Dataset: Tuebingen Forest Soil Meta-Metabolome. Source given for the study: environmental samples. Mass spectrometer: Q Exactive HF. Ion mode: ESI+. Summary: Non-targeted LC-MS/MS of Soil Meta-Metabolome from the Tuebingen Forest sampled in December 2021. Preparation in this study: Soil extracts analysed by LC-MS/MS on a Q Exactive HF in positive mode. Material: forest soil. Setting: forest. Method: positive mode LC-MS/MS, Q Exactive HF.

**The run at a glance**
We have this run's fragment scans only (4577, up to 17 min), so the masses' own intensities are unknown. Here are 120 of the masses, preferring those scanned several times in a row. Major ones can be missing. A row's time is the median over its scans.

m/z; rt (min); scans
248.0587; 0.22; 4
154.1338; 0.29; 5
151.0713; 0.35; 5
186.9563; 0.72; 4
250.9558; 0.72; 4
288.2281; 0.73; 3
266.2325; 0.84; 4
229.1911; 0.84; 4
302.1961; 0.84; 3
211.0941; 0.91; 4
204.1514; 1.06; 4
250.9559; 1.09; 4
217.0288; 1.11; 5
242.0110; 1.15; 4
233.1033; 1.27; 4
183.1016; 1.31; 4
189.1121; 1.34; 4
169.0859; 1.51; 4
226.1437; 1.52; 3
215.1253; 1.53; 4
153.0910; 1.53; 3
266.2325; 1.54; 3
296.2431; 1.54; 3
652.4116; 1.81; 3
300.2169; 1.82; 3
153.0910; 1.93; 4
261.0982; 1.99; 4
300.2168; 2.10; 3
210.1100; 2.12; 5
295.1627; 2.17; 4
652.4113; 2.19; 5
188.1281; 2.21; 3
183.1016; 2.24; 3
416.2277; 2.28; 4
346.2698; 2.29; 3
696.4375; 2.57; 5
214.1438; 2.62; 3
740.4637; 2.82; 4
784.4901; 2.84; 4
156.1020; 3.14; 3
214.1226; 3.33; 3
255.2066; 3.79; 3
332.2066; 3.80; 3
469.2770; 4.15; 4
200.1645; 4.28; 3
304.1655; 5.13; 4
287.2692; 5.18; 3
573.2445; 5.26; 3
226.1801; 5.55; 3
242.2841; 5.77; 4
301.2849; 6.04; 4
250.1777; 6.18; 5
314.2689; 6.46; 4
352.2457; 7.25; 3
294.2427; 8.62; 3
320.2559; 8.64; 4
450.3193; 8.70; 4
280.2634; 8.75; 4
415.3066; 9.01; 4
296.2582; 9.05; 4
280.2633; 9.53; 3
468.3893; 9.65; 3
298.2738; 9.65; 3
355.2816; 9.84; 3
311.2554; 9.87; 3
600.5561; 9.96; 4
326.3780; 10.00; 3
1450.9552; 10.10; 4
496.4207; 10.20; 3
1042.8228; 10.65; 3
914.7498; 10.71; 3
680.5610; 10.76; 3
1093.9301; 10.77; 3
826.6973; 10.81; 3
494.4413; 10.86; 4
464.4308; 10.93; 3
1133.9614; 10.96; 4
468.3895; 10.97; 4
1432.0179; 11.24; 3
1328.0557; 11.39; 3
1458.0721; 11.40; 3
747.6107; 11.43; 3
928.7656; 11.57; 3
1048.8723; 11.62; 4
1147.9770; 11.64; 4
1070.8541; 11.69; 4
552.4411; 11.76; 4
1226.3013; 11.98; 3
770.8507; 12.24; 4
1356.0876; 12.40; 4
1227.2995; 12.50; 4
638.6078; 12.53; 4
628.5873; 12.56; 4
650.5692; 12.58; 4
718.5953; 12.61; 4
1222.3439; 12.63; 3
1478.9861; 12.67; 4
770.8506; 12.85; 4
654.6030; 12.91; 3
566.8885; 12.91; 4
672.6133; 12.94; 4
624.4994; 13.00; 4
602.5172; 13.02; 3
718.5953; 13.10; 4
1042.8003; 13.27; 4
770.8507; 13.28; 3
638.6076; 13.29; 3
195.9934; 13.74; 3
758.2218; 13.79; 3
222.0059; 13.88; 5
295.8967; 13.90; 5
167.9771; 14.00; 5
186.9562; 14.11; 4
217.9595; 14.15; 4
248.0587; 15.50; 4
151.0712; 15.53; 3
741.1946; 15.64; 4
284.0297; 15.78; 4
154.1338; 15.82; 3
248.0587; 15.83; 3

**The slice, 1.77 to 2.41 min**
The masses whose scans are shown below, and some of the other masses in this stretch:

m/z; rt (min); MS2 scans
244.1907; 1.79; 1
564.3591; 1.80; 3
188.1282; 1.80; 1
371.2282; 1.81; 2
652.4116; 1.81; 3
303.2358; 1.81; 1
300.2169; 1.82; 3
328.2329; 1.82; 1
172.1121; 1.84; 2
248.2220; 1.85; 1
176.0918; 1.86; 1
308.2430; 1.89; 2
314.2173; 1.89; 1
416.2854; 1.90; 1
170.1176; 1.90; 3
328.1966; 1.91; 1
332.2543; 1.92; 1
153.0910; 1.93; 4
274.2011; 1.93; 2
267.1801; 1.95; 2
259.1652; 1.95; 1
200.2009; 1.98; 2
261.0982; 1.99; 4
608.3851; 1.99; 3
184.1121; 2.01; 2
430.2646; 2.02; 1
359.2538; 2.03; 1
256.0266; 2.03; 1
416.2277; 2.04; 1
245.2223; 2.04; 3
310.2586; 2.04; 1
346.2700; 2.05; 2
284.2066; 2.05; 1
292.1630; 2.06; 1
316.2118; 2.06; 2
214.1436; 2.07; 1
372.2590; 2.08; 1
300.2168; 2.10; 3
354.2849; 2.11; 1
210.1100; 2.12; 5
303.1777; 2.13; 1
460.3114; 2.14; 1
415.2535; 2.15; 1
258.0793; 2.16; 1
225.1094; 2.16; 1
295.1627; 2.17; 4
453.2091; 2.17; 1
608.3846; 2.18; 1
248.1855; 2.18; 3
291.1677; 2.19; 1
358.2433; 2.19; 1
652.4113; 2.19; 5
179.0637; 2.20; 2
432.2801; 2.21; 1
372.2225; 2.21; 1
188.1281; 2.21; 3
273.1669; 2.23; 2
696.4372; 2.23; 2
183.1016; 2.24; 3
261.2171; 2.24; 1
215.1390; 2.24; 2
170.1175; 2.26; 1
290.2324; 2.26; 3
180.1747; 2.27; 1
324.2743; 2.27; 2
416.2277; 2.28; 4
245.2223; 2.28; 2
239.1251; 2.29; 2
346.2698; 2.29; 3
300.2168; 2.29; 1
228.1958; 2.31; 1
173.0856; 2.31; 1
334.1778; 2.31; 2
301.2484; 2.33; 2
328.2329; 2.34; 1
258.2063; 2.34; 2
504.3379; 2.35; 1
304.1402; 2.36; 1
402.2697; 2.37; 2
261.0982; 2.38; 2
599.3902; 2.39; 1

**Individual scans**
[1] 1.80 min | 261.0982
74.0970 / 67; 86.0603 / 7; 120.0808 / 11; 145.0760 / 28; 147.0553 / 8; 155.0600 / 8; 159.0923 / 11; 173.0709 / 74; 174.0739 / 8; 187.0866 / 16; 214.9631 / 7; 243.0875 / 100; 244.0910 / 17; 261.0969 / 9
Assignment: C12H13N4O3+; most likely C12H12N4O3 as [M+H]+. No structure assigned.

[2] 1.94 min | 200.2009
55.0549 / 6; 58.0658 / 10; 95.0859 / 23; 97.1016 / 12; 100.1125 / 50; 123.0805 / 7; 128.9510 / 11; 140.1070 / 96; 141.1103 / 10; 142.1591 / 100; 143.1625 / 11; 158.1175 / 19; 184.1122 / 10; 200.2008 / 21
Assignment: C12H26NO+; most likely C12H25NO as [M+H]+. No structure assigned. Confidence 0.97.
Peak formulas, by exact mass:
- 55.0549 C4H7+ (C8H19NO lost)
- 58.0658 C3H8N+ (C9H18O lost)
- 95.0859 C7H11+
- 97.1016 C7H13+ (C5H13NO lost)
- 100.1125 C6H14N+ (C6H12O lost)
- 142.1591 C9H20N+ (C3H6O lost)
- 200.2008 C12H26NO+ precursor

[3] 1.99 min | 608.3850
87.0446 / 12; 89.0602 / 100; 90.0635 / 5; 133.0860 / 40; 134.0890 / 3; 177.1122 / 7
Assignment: Tentative: HO-PEG13-OH (C26H54O14, [M+NH4]+), OCCOCCOCCOCCOCCOCCOCCOCCOCCOCCOCCOCCOCCO, or a close isomer.
Peak formulas, by exact mass:
- 87.0446 C4H7O2+
- 89.0602 C4H9O2+
- 133.0860 C6H13O3+
- 177.1122 C8H17O4+

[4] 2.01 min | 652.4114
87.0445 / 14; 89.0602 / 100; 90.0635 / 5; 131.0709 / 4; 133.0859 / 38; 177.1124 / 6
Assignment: C28H58O15, [M+NH4]+: HO-PEG14-OH or an isomer (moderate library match). OCCOCCOCCOCCOCCOCCOCCOCCOCCOCCOCCOCCOCCOCCO.
Peak formulas, by exact mass:
- 87.0445 C4H7O2+
- 89.0602 C4H9O2+
- 131.0709 C6H11O3+
- 133.0859 C6H13O3+
- 177.1124 C8H17O4+

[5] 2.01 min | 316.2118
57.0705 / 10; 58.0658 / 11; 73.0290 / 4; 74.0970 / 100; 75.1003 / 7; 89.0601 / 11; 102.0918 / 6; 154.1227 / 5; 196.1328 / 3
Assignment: Composition C16H30NO5+; not identified further. Confidence 1.00.
Peak formulas, by exact mass:
- 57.0705 C4H9+
- 58.0658 C3H8N+
- 73.0290 C3H5O2+
- 74.0970 C4H12N+
- 89.0601 C4H9O2+
- 102.0918 C5H12NO+
- 154.1227 C9H16NO+ (C7H14O4 lost)

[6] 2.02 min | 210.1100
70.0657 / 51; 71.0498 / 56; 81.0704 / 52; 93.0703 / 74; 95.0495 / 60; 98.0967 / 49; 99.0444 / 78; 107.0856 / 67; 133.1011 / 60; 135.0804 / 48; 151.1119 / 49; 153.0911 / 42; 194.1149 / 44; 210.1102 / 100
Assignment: Composition C9H17NNaO3+; not identified further. Another ion of the same compound would help confirm this. Confidence 0.95.
Peak formulas, by exact mass:
- 70.0657 C4H8N+ (C5H9NaO3 lost)
- 71.0498 C4H7O+ (C5H10NNaO2 lost)
- 81.0704 C6H9+ (C3H8NNaO3 lost)
- 93.0703 C7H9+
- 95.0495 C6H7O+
- 98.0967 C6H12N+ (C3H5NaO3 lost)
- 99.0444 C5H7O2+ (C4H10NNaO lost)
- 107.0856 C8H11+
- 135.0804 C9H11O+
- 153.0911 C9H13O2+
- 210.1102 C9H17NNaO3+ precursor

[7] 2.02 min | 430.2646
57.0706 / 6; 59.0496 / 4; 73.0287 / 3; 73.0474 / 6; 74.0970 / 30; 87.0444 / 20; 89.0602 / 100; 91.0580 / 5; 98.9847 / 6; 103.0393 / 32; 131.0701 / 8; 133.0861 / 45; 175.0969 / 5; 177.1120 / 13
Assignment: Composition C18H40NO10+; not identified further. Confidence 1.00. Class: Carboxylic acids and derivatives.
Peak formulas, by exact mass:
- 57.0706 C4H9+
- 87.0444 C4H7O2+
- 89.0602 C4H9O2+
- 103.0393 C4H7O3+
- 131.0701 C6H11O3+
- 133.0861 C6H13O3+
- 175.0969 C8H15O4+
- 177.1120 C8H17O4+

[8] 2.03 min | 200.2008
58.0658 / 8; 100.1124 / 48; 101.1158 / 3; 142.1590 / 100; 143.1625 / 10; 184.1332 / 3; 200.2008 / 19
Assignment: C12H26NO+; most likely C12H25NO as [M+H]+. No structure assigned. Confidence 0.98.
Candidates for C12H25NO [M+H]+, with the chance of each:
- 4-(dibutylamino)butan-2-one, CCCCN(CCCC)CCC(C)=O (0.39)
- other (0.61)
Peak formulas, by exact mass:
- 58.0658 C3H8N+ (C9H18O lost)
- 100.1124 C6H14N+ (C6H12O lost)
- 142.1590 C9H20N+ (C3H6O lost)
- 200.2008 C12H26NO+ precursor

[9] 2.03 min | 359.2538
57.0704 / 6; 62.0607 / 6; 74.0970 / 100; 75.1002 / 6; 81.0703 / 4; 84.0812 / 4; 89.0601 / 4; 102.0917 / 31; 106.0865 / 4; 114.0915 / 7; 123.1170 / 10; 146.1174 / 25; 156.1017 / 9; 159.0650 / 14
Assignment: Best ion formula, uncertain: C18H35N2O5+. Another ion of the same compound would help confirm this. Confidence 0.57.
Peak formulas, by exact mass:
- 57.0704 C4H9+
- 62.0607 C2H8NO+
- 74.0970 C4H12N+
- 81.0703 C6H9+
- 102.0917 C5H12NO+
- 114.0915 C6H12NO+
- 123.1170 C9H15+
- 146.1174 C7H16NO2+
- 156.1017 C8H14NO2+
- 159.0650 C7H11O4+

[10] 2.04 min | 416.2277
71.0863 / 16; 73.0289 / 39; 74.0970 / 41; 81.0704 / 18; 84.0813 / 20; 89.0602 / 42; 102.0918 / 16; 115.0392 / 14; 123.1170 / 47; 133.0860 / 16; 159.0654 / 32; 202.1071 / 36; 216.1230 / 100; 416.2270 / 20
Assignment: C20H34NO8+; most likely C20H33NO8 as [M+H]+. No structure assigned. Confidence 0.92.
Peak formulas, by exact mass:
- 71.0863 C5H11+
- 73.0289 C3H5O2+
- 74.0970 C4H12N+
- 81.0704 C6H9+
- 84.0813 C5H10N+
- 89.0602 C4H9O2+
- 102.0918 C5H12NO+
- 115.0392 C5H7O3+
- 123.1170 C9H15+
- 133.0860 C6H13O3+
- 159.0654 C7H11O4+
- 202.1071 C9H16NO4+
- 216.1230 C10H18NO4+
- 416.2270 C20H34NO8+ precursor

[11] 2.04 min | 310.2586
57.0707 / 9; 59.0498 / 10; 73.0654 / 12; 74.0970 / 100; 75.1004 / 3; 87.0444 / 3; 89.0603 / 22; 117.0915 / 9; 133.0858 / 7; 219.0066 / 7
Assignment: Fragments with one fitting formula: 89.0603 C4H9O2+, 74.0970 C4H12N+, 73.0654 C4H9O+. Commonly read as 89.0603 (polyethylene glycol unit), though other structures fit.

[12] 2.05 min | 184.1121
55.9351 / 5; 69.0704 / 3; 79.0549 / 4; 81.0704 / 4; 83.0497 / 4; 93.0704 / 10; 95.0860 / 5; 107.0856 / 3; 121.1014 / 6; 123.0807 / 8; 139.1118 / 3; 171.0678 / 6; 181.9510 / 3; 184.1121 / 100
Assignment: Best ion formula, uncertain: C13H14N+. This spectrum alone may not be enough to confirm it.

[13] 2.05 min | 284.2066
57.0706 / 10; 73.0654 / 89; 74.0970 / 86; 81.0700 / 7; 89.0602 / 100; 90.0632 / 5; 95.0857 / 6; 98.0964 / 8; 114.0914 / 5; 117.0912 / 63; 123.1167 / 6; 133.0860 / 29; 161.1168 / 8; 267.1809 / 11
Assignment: Composition C12H30NO6+; not identified further. Confidence 1.00. Class: Organooxygen compounds.
Peak formulas, by exact mass:
- 57.0706 C4H9+
- 73.0654 C4H9O+
- 81.0700 C6H9+
- 89.0602 C4H9O2+
- 95.0857 C7H11+
- 117.0912 C6H13O2+
- 123.1167 C9H15+
- 133.0860 C6H13O3+
- 267.1809 C12H27O6+ (NH3 lost)

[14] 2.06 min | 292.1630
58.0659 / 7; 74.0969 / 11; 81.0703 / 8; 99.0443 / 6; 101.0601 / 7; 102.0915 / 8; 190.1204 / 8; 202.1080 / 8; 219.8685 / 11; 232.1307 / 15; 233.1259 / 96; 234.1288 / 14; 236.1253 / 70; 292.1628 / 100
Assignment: Fragments with one fitting formula: 102.0915 C5H12NO+, 101.0601 C5H9O2+, 99.0443 C5H7O2+, 81.0703 C6H9+, 74.0969 C4H12N+.

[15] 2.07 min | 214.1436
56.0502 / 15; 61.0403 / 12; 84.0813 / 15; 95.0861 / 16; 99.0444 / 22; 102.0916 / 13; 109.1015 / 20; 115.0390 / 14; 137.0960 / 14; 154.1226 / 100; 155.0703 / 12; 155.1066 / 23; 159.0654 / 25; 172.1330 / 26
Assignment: C11H20NO3+; most likely C11H19NO3 as [M+H]+. No structure assigned. Confidence 0.83.
Peak formulas, by exact mass:
- 56.0502 C3H6N+ (C8H14O3 lost)
- 84.0813 C5H10N+ (C6H10O3 lost)
- 95.0861 C7H11+ (C4H9NO3 lost)
- 99.0444 C5H7O2+ (C6H13NO lost)
- 102.0916 C5H12NO+ (C6H8O2 lost)
- 109.1015 C8H13+ (C3H7NO3 lost)
- 115.0390 C5H7O3+ (C6H13N lost)
- 137.0960 C9H13O+ (C2H7NO2 lost)
- 154.1226 C9H16NO+ (C2H4O2 lost)
- 155.0703 C8H11O3+ (C3H9N lost)
- 155.1066 C9H15O2+ (C2H5NO lost)
- 172.1330 C9H18NO2+ (C2H2O lost)

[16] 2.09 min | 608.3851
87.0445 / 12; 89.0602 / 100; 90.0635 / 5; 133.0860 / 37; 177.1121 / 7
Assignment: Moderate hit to HO-PEG13-OH, OCCOCCOCCOCCOCCOCCOCCOCCOCCOCCOCCOCCOCCO; C26H54O14 as [M+NH4]+. The formula is firmer than the structure.
Peak formulas, by exact mass:
- 87.0445 C4H7O2+
- 89.0602 C4H9O2+
- 133.0860 C6H13O3+
- 177.1121 C8H17O4+

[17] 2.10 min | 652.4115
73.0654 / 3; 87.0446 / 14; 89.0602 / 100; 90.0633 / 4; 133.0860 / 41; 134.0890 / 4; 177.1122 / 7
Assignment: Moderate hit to HO-PEG14-OH, OCCOCCOCCOCCOCCOCCOCCOCCOCCOCCOCCOCCOCCOCCO; C28H58O15 as [M+NH4]+. The formula is firmer than the structure.
Peak formulas, by exact mass:
- 73.0654 C4H9O+
- 87.0446 C4H7O2+
- 89.0602 C4H9O2+
- 133.0860 C6H13O3+
- 177.1122 C8H17O4+

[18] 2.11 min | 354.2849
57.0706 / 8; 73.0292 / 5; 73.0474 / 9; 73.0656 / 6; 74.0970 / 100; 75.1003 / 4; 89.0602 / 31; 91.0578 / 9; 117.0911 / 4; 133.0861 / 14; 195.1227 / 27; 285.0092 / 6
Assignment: Best ion formula, uncertain: C17H40NO6+. Confidence 0.53.
Peak formulas, by exact mass:
- 57.0706 C4H9+
- 73.0292 C3H5O2+
- 73.0656 C4H9O+
- 89.0602 C4H9O2+
- 133.0861 C6H13O3+
- 195.1227 C8H19O5+ (C9H21NO lost)

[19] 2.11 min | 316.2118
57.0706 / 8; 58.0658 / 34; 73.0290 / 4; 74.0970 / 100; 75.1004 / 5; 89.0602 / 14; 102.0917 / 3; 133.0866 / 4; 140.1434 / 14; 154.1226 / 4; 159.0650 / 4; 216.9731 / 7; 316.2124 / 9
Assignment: Composition C16H30NO5+; not identified further. Confidence 1.00.
Peak formulas, by exact mass:
- 57.0706 C4H9+
- 58.0658 C3H8N+
- 73.0290 C3H5O2+
- 74.0970 C4H12N+
- 89.0602 C4H9O2+
- 133.0866 C6H13O3+ (C10H17NO2 lost)
- 140.1434 C9H18N+ (C7H12O5 lost)
- 316.2124 C16H30NO5+ precursor

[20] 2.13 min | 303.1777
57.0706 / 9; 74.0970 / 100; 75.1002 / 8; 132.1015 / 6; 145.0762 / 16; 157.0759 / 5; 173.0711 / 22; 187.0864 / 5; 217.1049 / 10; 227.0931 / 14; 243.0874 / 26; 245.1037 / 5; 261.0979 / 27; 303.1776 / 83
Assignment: Best ion formula, uncertain: C13H28NaO6+. Another ion of the same compound would help confirm this. Much of the strong signal is not assigned to this ion.

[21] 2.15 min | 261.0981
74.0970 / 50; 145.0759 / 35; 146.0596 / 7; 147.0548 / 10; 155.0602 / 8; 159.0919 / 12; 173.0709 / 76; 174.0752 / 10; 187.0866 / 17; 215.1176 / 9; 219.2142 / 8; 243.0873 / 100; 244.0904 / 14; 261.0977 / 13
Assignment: C12H13N4O3+; most likely C12H12N4O3 as [M+H]+. No structure assigned.

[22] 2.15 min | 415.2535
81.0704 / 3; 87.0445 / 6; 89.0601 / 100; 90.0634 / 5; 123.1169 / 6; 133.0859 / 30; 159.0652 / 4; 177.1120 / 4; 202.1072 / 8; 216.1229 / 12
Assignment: [M+H]+ of C18H38O10, probably Nonaethylene glycol, OCCOCCOCCOCCOCCOCCOCCOCCOCCO. Confidence 0.86. Class: Organooxygen compounds.
Candidates for C18H38O10 [M+H]+, with the chance of each:
- Nonaethylene glycol, OCCOCCOCCOCCOCCOCCOCCOCCOCCO (0.86)
- other (0.14)
Peak formulas, by exact mass:
- 87.0445 C4H7O2+
- 89.0601 C4H9O2+
- 123.1169 C9H15+
- 133.0859 C6H13O3+
- 159.0652 C7H11O4+
- 177.1120 C8H17O4+

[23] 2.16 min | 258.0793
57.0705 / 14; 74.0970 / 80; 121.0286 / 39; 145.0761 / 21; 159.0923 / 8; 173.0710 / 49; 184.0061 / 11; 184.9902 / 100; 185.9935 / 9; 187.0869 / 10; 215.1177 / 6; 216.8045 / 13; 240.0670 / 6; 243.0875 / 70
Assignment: Fragments with one fitting formula: 145.0761 C9H9N2+, 121.0286 C7H5O2+, 74.0970 C4H12N+, 57.0705 C4H9+.

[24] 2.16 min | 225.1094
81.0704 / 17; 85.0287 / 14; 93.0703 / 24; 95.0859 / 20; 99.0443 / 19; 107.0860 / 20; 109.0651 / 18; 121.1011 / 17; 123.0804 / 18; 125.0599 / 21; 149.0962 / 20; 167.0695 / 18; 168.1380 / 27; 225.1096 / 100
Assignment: Best ion formula, uncertain: C10H18NaO4+. This spectrum alone may not be enough to confirm it. Confidence 0.79.
Peak formulas, by exact mass:
- 81.0704 C6H9+ (C4H9NaO4 lost)
- 85.0287 C4H5O2+ (C6H13NaO2 lost)
- 93.0703 C7H9+
- 95.0859 C7H11+ (C3H7NaO4 lost)
- 99.0443 C5H7O2+ (C5H11NaO2 lost)
- 107.0860 C8H11+
- 109.0651 C7H9O+
- 121.1011 C9H13+
- 123.0804 C8H11O+
- 125.0599 C7H9O2+
- 149.0962 C10H13O+
- 225.1096 C10H18NaO4+ precursor

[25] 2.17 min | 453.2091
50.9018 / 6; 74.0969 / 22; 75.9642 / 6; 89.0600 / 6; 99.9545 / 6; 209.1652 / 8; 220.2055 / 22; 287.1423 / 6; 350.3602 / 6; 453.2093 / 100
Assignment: Appears at about the same time as scan 22, and the two masses fit one molecule, C18H38O10, as [M+H]+ there and [M+K]+ here. The ion is then C18H38KO10+.

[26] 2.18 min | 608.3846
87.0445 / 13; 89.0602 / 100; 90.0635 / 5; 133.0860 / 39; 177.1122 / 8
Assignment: [M+NH4]+ of C26H54O14. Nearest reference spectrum HO-PEG13-OH, O(CCOCCOCCOCCOCCOCCO)CCOCCOCCOCCOCCOCCOCCO; the fit is partial, so an isomer is as likely.
Peak formulas, by exact mass:
- 87.0445 C4H7O2+
- 89.0602 C4H9O2+
- 133.0860 C6H13O3+
- 177.1122 C8H17O4+

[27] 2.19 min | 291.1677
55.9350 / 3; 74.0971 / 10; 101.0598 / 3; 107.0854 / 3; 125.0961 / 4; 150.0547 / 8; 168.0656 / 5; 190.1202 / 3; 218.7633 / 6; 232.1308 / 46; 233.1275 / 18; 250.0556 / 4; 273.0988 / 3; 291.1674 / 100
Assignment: Fragments with one fitting formula: 168.0656 C8H10NO3+, 125.0961 C8H13O+, 101.0598 C5H9O2+, 74.0971 C4H12N+.

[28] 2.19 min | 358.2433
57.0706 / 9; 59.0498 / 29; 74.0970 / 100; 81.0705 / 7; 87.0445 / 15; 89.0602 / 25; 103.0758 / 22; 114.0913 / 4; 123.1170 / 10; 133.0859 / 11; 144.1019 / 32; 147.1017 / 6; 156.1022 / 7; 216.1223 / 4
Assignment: Best ion formula, uncertain: C15H36NO8+. Confidence 0.86. Class: Organooxygen compounds.
Peak formulas, by exact mass:
- 57.0706 C4H9+
- 59.0498 C3H7O+
- 81.0705 C6H9+
- 87.0445 C4H7O2+
- 89.0602 C4H9O2+
- 103.0758 C5H11O2+
- 123.1170 C9H15+
- 133.0859 C6H13O3+
- 147.1017 C7H15O3+
- 156.1022 C8H14NO2+

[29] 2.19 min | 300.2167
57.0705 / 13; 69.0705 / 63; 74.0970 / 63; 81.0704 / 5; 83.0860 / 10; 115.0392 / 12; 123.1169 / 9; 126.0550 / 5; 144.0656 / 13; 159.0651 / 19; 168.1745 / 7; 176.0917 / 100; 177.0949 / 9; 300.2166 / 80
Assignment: Best ion formula, uncertain: C16H30NO4+. Confidence 0.79.
Peak formulas, by exact mass:
- 57.0705 C4H9+
- 69.0705 C5H9+
- 74.0970 C4H12N+
- 81.0704 C6H9+
- 83.0860 C6H11+
- 115.0392 C5H7O3+ (C11H23NO lost)
- 123.1169 C9H15+ (C7H15NO4 lost)
- 126.0550 C6H8NO2+ (C10H22O2 lost)
- 144.0656 C6H10NO3+ (C10H20O lost)
- 159.0651 C7H11O4+ (C9H19N lost)
- 168.1745 C11H22N+ (C5H8O4 lost)
- 176.0917 C7H14NO4+ (C9H16 lost)
- 300.2166 C16H30NO4+ precursor

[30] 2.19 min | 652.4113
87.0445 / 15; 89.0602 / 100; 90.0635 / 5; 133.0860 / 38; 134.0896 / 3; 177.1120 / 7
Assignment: Tentative: HO-PEG14-OH (C28H58O15, [M+NH4]+), OCCOCCOCCOCCOCCOCCOCCOCCOCCOCCOCCOCCOCCOCCO, or a close isomer.
Peak formulas, by exact mass:
- 87.0445 C4H7O2+
- 89.0602 C4H9O2+
- 133.0860 C6H13O3+
- 177.1120 C8H17O4+

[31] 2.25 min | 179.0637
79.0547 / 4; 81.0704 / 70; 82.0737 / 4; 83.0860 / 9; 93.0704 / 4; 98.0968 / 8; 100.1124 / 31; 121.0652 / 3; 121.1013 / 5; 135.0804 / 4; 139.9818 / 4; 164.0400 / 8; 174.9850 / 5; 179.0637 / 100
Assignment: Best ion formula, uncertain: C9H11N2S+. This spectrum alone may not be enough to confirm it. Confidence 0.83.
Candidates for C9H10N2S [M+H]+, with the chance of each:
- N,N-dimethyl-1,3-benzothiazol-2-amine, CN(C)c1nc2ccccc2s1 (0.19)
- other (0.81)
Peak formulas, by exact mass:
- 79.0547 C6H7+ (C3H4N2S lost)
- 81.0704 C6H9+ (C3H2N2S lost)
- 93.0704 C7H9+ (C2H2N2S lost)
- 164.0400 C8H8N2S+•
- 179.0637 C9H11N2S+ precursor

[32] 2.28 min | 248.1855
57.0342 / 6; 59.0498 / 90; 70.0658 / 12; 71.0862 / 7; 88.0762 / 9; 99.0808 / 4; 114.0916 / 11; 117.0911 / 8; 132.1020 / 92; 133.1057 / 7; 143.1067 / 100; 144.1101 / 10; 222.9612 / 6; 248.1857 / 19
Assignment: C12H26NO4+; most likely C12H25NO4 as [M+H]+. No structure assigned. Confidence 0.87.
Candidates for C12H25NO4 [M+H]+, with the chance of each:
- CCCCCC(=O)OCCN(CCO)CCO (in silico) (0.17)
- other (0.83)
Peak formulas, by exact mass:
- 57.0342 C3H5O+ (C9H21NO3 lost)
- 59.0498 C3H7O+ (C9H19NO3 lost)
- 70.0658 C4H8N+ (C8H18O4 lost)
- 71.0862 C5H11+ (C7H15NO4 lost)
- 88.0762 C4H10NO+ (C8H16O3 lost)
- 99.0808 C6H11O+ (C6H15NO3 lost)
- 114.0916 C6H12NO+ (C6H14O3 lost)
- 117.0911 C6H13O2+ (C6H13NO2 lost)
- 132.1020 C6H14NO2+ (C6H12O2 lost)
- 143.1067 C8H15O2+ (C4H11NO2 lost)
- 248.1857 C12H26NO4+ precursor

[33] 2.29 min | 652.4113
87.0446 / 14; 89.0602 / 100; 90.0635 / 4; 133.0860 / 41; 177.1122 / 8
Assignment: Level 3: C28H58O15 | [M+NH4]+ | HO-PEG14-OH or isomer | OCCOCCOCCOCCOCCOCCOCCOCCOCCOCCOCCOCCOCCOCCO.
Peak formulas, by exact mass:
- 87.0446 C4H7O2+
- 89.0602 C4H9O2+
- 133.0860 C6H13O3+
- 177.1122 C8H17O4+

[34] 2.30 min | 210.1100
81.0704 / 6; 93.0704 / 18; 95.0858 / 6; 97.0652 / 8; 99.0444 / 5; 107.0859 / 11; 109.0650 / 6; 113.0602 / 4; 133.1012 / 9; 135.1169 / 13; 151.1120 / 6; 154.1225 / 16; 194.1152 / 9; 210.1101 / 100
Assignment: C9H17NNaO3+; most likely C9H17NO3 as [M+Na]+. No structure assigned. Another ion of the same compound would help confirm this. Confidence 0.74.
Peak formulas, by exact mass:
- 81.0704 C6H9+ (C3H8NNaO3 lost)
- 93.0704 C7H9+
- 95.0858 C7H11+ (C2H6NNaO3 lost)
- 97.0652 C6H9O+ (C3H8NNaO2 lost)
- 99.0444 C5H7O2+ (C4H10NNaO lost)
- 107.0859 C8H11+
- 109.0650 C7H9O+
- 113.0602 C6H9O2+ (C3H8NNaO lost)
- 210.1101 C9H17NNaO3+ precursor

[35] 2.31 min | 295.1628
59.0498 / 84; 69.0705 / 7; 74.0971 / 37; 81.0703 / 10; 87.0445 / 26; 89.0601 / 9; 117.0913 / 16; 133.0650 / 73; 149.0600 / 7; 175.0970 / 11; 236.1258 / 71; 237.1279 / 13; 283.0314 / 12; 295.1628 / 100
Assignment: Composition C13H24N2NaO4+; not identified further. Another ion of the same compound would help confirm this. Confidence 0.92.
Peak formulas, by exact mass:
- 59.0498 C3H7O+
- 69.0705 C5H9+
- 74.0971 C4H12N+
- 81.0703 C6H9+
- 87.0445 C4H7O2+
- 89.0601 C4H9O2+
- 117.0913 C6H13O2+ (C7H11N2NaO2 lost)
- 133.0650 C9H9O+
- 149.0600 C9H9O2+
- 175.0970 C8H15O4+ (C5H9N2Na lost)
- 236.1258 C11H19NNaO3+ (C2H5NO lost)
- 295.1628 C13H24N2NaO4+ precursor

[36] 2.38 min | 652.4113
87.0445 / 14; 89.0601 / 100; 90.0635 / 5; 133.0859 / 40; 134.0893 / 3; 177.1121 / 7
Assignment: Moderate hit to HO-PEG14-OH, OCCOCCOCCOCCOCCOCCOCCOCCOCCOCCOCCOCCOCCOCCO; C28H58O15 as [M+NH4]+. The formula is firmer than the structure.
Peak formulas, by exact mass:
- 87.0445 C4H7O2+
- 89.0601 C4H9O2+
- 133.0859 C6H13O3+
- 177.1121 C8H17O4+

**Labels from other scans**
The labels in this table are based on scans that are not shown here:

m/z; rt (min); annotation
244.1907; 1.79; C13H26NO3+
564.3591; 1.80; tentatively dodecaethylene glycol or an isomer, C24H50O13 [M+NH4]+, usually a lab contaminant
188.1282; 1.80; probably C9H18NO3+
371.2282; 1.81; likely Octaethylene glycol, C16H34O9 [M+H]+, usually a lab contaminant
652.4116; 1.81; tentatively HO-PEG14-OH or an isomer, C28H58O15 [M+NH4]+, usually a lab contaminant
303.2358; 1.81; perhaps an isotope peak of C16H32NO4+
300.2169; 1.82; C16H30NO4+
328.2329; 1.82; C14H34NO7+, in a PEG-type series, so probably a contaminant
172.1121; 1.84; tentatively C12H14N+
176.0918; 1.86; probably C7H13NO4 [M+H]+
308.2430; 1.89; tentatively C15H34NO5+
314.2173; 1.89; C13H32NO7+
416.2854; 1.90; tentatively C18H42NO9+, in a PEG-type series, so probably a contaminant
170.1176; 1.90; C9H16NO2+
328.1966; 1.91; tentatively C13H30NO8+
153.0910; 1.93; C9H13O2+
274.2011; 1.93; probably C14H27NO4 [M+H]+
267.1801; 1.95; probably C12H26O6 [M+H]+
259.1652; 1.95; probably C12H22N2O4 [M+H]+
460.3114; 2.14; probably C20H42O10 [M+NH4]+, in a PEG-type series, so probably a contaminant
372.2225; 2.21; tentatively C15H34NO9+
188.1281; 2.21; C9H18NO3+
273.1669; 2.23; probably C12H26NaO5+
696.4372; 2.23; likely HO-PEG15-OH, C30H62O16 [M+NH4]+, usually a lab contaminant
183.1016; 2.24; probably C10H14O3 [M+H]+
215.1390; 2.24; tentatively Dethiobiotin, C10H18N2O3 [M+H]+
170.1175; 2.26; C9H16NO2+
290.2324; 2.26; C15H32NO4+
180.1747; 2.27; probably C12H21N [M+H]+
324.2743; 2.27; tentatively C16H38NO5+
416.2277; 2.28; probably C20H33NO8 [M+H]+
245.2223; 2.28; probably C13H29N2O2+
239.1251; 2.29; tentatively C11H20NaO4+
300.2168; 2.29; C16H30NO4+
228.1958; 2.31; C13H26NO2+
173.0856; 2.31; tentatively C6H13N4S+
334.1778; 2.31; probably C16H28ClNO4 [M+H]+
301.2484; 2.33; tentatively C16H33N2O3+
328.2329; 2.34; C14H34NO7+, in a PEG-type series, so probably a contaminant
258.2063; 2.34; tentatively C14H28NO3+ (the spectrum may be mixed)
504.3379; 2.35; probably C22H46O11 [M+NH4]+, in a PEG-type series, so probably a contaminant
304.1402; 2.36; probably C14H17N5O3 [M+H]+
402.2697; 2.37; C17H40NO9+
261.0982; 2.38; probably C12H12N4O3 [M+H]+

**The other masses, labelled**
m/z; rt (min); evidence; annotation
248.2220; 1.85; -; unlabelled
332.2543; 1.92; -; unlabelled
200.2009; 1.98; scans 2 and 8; probably C12H25NO [M+H]+
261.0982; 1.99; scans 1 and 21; probably C12H12N4O3 [M+H]+
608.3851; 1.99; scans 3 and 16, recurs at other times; tentatively HO-PEG13-OH or an isomer, C26H54O14 [M+NH4]+, usually a lab contaminant (perhaps background, or a peak's tail)
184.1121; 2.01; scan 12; tentatively C13H14N+
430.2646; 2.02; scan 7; C18H40NO10+
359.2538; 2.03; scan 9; tentatively C18H35N2O5+
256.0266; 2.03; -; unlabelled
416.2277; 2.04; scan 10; probably C20H33NO8 [M+H]+
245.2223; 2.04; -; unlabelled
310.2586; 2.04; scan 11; unlabelled
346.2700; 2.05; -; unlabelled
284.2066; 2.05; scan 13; C12H30NO6+, in a PEG-type series, so probably a contaminant
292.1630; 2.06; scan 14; unlabelled
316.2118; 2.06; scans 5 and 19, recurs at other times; C16H30NO5+ (perhaps background, or a peak's tail)
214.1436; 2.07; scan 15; probably C11H19NO3 [M+H]+
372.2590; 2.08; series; probably a PEG-type polymer or detergent, in a series with steps of C2H4O
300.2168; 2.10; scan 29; tentatively C16H30NO4+
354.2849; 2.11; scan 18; tentatively C17H40NO6+
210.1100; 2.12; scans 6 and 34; probably C9H17NO3 [M+Na]+
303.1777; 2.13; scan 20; tentatively C13H28NaO6+ (the spectrum may be mixed)
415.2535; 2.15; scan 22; likely Nonaethylene glycol, C18H38O10 [M+H]+, usually a lab contaminant
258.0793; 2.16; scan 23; unlabelled
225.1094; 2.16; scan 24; tentatively C10H18NaO4+
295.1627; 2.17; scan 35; probably C13H24N2NaO4+
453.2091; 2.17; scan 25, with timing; probably [M+K]+ of the molecule that gives 415.2535 (likely Nonaethylene glycol), usually a lab contaminant
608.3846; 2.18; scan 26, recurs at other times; tentatively HO-PEG13-OH or an isomer, C26H54O14 [M+NH4]+, usually a lab contaminant (perhaps background, or a peak's tail)
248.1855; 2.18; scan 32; probably C12H25NO4 [M+H]+
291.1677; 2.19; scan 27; unlabelled
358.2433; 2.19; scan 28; tentatively C15H36NO8+
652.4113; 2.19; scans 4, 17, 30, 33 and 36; tentatively HO-PEG14-OH or an isomer, C28H58O15 [M+NH4]+, usually a lab contaminant
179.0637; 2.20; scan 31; tentatively C9H11N2S+
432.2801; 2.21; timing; probably [M+NH4]+ of the molecule that gives 415.2535 (likely Nonaethylene glycol), usually a lab contaminant
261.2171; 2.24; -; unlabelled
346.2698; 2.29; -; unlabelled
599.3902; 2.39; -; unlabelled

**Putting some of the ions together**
- At 2.15 min, 3 masses probably come from one molecule, likely Nonaethylene glycol (C18H38O10), usually a lab contaminant: 415.2535 [M+H]+, 432.2801 [M+NH4]+ and 453.2091 [M+K]+.